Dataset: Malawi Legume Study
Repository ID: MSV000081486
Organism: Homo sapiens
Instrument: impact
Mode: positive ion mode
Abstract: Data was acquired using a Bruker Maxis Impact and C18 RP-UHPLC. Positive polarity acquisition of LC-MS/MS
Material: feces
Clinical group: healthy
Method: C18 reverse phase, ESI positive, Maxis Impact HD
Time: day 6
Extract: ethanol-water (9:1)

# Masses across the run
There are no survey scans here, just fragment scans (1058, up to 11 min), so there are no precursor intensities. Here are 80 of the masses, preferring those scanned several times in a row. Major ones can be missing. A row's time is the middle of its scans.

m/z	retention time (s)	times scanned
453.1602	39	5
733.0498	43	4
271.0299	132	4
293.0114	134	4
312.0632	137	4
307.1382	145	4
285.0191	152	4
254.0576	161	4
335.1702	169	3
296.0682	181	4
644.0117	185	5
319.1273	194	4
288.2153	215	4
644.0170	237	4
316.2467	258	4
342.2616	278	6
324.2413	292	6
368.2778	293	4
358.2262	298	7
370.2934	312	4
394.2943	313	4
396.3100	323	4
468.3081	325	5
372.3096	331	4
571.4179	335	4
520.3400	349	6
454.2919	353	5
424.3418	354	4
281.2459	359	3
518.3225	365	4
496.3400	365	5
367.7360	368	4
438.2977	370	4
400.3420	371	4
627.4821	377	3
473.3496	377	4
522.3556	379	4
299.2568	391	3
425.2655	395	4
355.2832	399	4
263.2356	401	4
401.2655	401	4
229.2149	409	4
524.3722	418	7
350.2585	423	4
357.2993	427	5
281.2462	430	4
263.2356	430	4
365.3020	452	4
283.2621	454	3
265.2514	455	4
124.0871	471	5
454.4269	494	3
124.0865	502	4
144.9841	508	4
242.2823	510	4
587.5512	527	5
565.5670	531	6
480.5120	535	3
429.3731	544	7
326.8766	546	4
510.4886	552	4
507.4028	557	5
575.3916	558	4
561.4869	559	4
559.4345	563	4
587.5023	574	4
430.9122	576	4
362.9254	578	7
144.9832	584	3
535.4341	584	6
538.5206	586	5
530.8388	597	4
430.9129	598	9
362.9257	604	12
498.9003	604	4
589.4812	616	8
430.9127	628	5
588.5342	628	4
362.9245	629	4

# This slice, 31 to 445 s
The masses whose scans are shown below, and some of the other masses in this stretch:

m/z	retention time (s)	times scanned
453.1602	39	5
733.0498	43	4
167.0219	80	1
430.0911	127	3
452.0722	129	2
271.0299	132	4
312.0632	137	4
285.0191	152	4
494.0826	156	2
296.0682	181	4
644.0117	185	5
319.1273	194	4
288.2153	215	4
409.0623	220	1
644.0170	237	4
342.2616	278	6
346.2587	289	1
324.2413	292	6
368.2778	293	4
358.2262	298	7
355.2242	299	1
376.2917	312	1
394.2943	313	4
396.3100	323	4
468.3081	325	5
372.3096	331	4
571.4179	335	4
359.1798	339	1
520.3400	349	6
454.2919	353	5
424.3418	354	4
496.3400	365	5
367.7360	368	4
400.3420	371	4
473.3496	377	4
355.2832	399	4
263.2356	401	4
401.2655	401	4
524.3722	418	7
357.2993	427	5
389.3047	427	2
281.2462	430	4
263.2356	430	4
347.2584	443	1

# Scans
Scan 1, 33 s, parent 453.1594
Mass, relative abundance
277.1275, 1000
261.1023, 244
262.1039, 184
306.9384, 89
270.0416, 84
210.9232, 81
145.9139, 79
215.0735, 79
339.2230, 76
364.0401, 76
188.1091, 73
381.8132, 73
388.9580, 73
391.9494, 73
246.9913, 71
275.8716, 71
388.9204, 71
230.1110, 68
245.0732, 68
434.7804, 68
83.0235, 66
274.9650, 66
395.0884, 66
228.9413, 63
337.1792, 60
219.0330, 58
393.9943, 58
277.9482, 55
Ion C19H25N4O9+, likely [M+H]+ of C19H24N4O9; structure open. A better scan would help confirm this. Confidence 0.85.
Peaks: m/z 83.0235 C3H3N2O+; m/z 262.1039 C9H16N3O6+

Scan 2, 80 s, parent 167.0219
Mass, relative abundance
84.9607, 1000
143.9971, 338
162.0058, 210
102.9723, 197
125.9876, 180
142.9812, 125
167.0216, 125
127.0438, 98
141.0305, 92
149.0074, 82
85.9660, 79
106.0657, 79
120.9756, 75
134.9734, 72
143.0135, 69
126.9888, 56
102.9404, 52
Reads as inorganic or metal-containing ion. Confidence 0.80.

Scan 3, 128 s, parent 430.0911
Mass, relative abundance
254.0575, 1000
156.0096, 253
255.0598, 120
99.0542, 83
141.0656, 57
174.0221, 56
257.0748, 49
Likely Cc1cc(N(C2OC(C(=O)O)C(O)C(O)C2O)S(=O)(=O)c2ccc(N)cc2)no1 (C16H19N3O9S, [M+H]+). Confidence 0.71.
Peaks: m/z 99.0542 C4H7N2O+; m/z 141.0656 C6H9N2O2+; m/z 174.0221 C6H8NO3S+
Possible structures for C16H19N3O9S [M+H]+ (probability): Cc1cc(N(C2OC(C(=O)O)C(O)C(O)C2O)S(=O)(=O)c2ccc(N)cc2)no1: 71%; Cc1cc(N(C(=O)C2OC(O)C(O)C(O)C2O)S(=O)(=O)c2ccc(N)cc2)no1: 4%; other: 25%

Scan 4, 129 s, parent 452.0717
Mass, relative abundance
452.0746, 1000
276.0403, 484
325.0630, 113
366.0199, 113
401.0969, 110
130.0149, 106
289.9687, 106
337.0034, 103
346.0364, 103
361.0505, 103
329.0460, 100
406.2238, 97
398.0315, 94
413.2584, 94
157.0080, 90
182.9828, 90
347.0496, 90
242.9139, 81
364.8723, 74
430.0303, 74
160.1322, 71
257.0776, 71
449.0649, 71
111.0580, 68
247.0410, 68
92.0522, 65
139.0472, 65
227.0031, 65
Elutes with scan 3, and the two masses fit one molecule, C16H19N3O9S, as [M+H]+ there and [M+Na]+ here. [M+Na]+ of C16H19N3O9S; best candidate, uncertain: Cc1cc(N(C2OC(C(=O)O)C(O)C(O)C2O)S(=O)(=O)c2ccc(N)cc2)no1. Another ion of the same compound would help confirm this. Confidence 0.66.
Peaks: m/z 92.0522 C3H10NS+; m/z 130.0149 C4H4NO4+; m/z 139.0472 C4H8N2NaO2+; m/z 182.9828 C4H4N2NaO3S+; m/z 337.0034 C14H9O8S+; m/z 452.0746 C16H19N3NaO9S+ precursor

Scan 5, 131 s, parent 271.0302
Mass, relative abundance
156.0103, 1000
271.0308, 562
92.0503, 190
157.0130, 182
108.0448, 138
Neutral formula C9H10N4O2S2 ([M+H]+); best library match sulfamethizole, SMILES Cc1nnc(NS(=O)(=O)c2ccc(N)cc2)s1. Stereochemistry is not determined.
Peaks: m/z 92.0503 C6H6N+; m/z 108.0448 C6H6NO+; m/z 271.0308 C9H11N4O2S2+ precursor

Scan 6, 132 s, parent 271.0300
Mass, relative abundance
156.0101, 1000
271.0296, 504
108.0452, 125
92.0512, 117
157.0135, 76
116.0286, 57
Neutral formula C9H10N4O2S2 ([M+H]+); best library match sulfamethizole, SMILES Cc1nnc(NS(=O)(=O)c2ccc(N)cc2)s1.
Peaks: m/z 108.0452 C6H6NO+; m/z 116.0286 C3H6N3S+; m/z 271.0296 C9H11N4O2S2+ precursor

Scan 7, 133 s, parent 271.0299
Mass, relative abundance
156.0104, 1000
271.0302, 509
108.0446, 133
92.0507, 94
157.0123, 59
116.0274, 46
sulfamethizole, C9H10N4O2S2, [M+H]+, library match (level 2). SMILES Cc1nnc(NS(=O)(=O)c2ccc(N)cc2)s1 No standard was run, so an isomer is possible.
Peaks: m/z 92.0507 C6H6N+; m/z 108.0446 C6H6NO+; m/z 116.0274 C3H6N3S+; m/z 156.0104 C6H6NO2S+; m/z 271.0302 C9H11N4O2S2+ precursor

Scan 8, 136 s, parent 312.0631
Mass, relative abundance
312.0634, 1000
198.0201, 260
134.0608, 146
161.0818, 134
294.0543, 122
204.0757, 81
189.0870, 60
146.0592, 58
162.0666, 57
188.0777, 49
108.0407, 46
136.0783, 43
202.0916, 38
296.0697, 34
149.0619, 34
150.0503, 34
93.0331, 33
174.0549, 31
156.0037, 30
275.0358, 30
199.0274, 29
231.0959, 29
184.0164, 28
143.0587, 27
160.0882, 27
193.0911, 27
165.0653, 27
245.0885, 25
Ion C12H14N3O5S+, likely [M+H]+ of C12H13N3O5S; structure open. Confidence 0.92.
Peaks: m/z 93.0331 C6H5O+; m/z 134.0608 C8H8NO+; m/z 146.0592 C9H8NO+; m/z 150.0503 C3H8N3O4+; m/z 156.0037 C4H2N3O4+; m/z 162.0666 C8H8N3O+; m/z 165.0653 C8H9N2O2+; m/z 174.0549 C10H8NO2+; m/z 184.0164 C6H6N3O2S+; m/z 204.0757 C10H10N3O2+; m/z 294.0543 C12H12N3O4S+ (H2O lost); m/z 312.0634 C12H14N3O5S+ precursor
Possible structures for C12H13N3O5S [M+H]+ (probability): N4-acetyl-5-hydroxysulfamethoxazole*, CC(=O)Nc1ccc(S(=O)(=O)Nc2cc(CO)on2)cc1: 45%; COc1cc(NS(=O)(=O)c2ccc(NC(C)=O)cc2)no1 (in silico): 8%; other: 47%

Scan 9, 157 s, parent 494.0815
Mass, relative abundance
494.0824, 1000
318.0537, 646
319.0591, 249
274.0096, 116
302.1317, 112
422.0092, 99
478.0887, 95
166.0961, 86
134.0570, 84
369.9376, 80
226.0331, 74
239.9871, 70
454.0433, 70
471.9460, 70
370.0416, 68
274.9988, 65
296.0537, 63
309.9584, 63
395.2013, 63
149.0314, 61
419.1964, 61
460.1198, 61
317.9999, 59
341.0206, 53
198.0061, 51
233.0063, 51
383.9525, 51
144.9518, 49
Ion C18H21N3NaO10S+, likely [M+Na]+ of C18H21N3O10S; structure open. Another ion of the same compound would help confirm this. Confidence 0.87.
Peaks: m/z 149.0314 C5H6N2NaO2+; m/z 198.0061 C4H8NO6S+; m/z 494.0824 C18H21N3NaO10S+ precursor

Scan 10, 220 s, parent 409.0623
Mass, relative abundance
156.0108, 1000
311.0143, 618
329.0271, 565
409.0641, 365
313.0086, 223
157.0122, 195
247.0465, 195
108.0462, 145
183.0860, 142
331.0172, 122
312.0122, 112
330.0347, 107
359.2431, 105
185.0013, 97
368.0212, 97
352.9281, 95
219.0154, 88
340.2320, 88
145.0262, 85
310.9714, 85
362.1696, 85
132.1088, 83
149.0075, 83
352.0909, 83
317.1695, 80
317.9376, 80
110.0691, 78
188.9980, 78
Likely N-(4-Aminobenzenesulfonyl) Sulfamethoxazole, Cc1cc(NS(=O)(=O)c2ccc(NS(=O)(=O)c3ccc(N)cc3)cc2)no1 (C16H16N4O5S2, [M+H]+). Confidence 0.73.
Peaks: m/z 156.0108 C6H6NO2S+; m/z 183.0860 C7H11N4O2+; m/z 185.0013 C6H5N2O3S+; m/z 188.9980 C5H5N2O4S+; m/z 312.0122 C11H10N3O4S2+ (C5H7NO lost); m/z 329.0271 C12H13N2O5S2+ (C4H4N2 lost); m/z 330.0347 C15H12N3O2S2+ (CH5NO3 lost); m/z 331.0172 C10H11N4O5S2+ (C6H6 lost); m/z 409.0641 C16H17N4O5S2+ precursor
Possible structures for C16H16N4O5S2 [M+H]+ (probability): N-(4-Aminobenzenesulfonyl) Sulfamethoxazole, Cc1cc(NS(=O)(=O)c2ccc(NS(=O)(=O)c3ccc(N)cc3)cc2)no1: 73%; other: 27%

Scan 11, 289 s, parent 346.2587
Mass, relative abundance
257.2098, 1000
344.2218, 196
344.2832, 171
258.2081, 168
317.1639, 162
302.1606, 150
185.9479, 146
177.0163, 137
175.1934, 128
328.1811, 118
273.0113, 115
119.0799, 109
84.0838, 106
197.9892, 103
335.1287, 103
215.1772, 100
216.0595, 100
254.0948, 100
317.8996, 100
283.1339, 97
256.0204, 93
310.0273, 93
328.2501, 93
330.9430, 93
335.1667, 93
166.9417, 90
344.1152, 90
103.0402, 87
Tentative formulas, best first: C18H36NO5+ 0.14.

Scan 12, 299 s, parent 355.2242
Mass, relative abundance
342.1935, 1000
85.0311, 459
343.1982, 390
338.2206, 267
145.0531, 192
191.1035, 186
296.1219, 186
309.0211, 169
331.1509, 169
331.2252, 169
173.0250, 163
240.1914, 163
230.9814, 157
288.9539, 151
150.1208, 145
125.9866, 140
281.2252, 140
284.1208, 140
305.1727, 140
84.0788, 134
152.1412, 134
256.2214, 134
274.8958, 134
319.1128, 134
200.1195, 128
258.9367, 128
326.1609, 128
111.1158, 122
Neutral losses: C2H2O3 to 281.2252. Low-mass fragments fit 111.1158 C8H15+.

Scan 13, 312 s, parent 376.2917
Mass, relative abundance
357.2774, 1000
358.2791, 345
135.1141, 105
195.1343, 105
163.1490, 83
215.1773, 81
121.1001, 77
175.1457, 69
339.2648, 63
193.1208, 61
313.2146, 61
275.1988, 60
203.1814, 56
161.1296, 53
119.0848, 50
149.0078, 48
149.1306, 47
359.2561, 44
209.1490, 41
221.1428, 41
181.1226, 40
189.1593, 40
Ion formula C24H39O3+; adduct and structure open. What was isolated is the M+1 isotope of that ion. Confidence 0.95.

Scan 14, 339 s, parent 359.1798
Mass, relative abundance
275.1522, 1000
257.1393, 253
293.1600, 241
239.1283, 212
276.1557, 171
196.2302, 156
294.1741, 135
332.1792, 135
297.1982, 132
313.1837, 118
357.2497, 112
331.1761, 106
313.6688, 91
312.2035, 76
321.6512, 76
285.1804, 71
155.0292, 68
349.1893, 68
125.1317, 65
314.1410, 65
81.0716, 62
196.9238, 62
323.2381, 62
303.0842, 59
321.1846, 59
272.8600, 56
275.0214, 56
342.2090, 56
Tentative formulas, best first: C16H27N2O7+ 0.10. Low-mass fragments fit 125.1317 C9H17+.

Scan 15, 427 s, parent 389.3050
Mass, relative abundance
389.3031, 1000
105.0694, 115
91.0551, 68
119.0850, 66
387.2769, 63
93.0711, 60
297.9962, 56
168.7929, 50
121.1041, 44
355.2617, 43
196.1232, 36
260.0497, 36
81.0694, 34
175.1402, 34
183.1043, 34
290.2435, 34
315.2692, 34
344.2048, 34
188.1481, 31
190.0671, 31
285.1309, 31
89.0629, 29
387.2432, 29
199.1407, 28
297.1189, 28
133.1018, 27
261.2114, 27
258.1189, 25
Tentative formulas, best first: C25H41O3+ 0.35. Low-mass fragments fit 133.1018 C10H13+, 93.0711 C7H9+, 91.0551 C7H7+. Commonly read as 91.0551 (benzyl or tropylium), though other structures fit.

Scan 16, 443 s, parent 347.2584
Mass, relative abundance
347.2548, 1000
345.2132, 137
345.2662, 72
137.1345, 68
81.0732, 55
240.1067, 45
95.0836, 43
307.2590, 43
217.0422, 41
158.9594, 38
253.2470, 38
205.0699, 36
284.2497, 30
Tentative composition C22H35O3+. A better scan would help confirm this.

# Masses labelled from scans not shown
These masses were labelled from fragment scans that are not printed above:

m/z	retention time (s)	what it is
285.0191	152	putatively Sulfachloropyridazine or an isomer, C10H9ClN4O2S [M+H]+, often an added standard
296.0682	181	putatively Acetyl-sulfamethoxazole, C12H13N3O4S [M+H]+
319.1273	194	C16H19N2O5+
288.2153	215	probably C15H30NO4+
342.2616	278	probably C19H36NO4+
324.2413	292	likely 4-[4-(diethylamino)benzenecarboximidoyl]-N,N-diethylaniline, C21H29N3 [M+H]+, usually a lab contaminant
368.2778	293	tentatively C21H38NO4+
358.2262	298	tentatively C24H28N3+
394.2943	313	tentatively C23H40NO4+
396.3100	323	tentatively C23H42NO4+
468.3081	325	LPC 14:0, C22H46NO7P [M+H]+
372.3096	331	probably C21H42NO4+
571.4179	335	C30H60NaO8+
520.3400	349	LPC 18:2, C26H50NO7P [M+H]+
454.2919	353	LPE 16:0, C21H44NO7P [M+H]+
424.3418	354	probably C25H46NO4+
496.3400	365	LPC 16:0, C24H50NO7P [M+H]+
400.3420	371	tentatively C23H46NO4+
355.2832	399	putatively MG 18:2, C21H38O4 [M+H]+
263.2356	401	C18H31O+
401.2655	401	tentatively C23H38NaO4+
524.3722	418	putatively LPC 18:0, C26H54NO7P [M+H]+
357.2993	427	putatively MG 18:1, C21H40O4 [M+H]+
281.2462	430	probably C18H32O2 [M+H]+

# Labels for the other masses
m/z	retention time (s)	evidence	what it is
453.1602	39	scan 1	probably C19H24N4O9 [M+H]+
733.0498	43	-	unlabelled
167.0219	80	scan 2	probably an inorganic or metal-containing ion
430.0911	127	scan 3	likely Cc1cc(N(C2OC(C(=O)O)C(O)C(O)C2O)S(=O)(=O)c2ccc(N)cc2)no1, C16H19N3O9S [M+H]+
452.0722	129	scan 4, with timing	probably [M+Na]+ of the molecule that gives 430.0911 (C16H19N3O9S)
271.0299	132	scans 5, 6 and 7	putatively sulfamethizole, C9H10N4O2S2 [M+H]+, often an added standard
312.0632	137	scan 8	probably C12H13N3O5S [M+H]+
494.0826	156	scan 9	probably C18H21N3O10S [M+Na]+
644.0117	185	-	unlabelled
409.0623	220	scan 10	likely N-(4-Aminobenzenesulfonyl) Sulfamethoxazole, C16H16N4O5S2 [M+H]+
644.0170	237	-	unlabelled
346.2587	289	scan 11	unlabelled
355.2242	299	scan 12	unlabelled
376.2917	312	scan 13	perhaps an isotope peak of C24H39O3+
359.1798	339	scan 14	unlabelled
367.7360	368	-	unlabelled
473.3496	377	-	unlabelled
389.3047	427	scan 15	unlabelled
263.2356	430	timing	probably [M+H-H2O]+ of the molecule that gives 281.2462 (C18H32O2)
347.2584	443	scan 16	tentatively C22H35O3+

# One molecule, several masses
- At 127 s, 2 masses probably come from one molecule, likely Cc1cc(N(C2OC(C(=O)O)C(O)C(O)C2O)S(=O)(=O)c2ccc(N)cc2)no1 (C16H19N3O9S): 430.0911 [M+H]+ and 452.0722 [M+Na]+.
- At 430 s, 2 masses probably come from one molecule, C18H32O2: 281.2462 [M+H]+ and 263.2356 [M+H-H2O]+.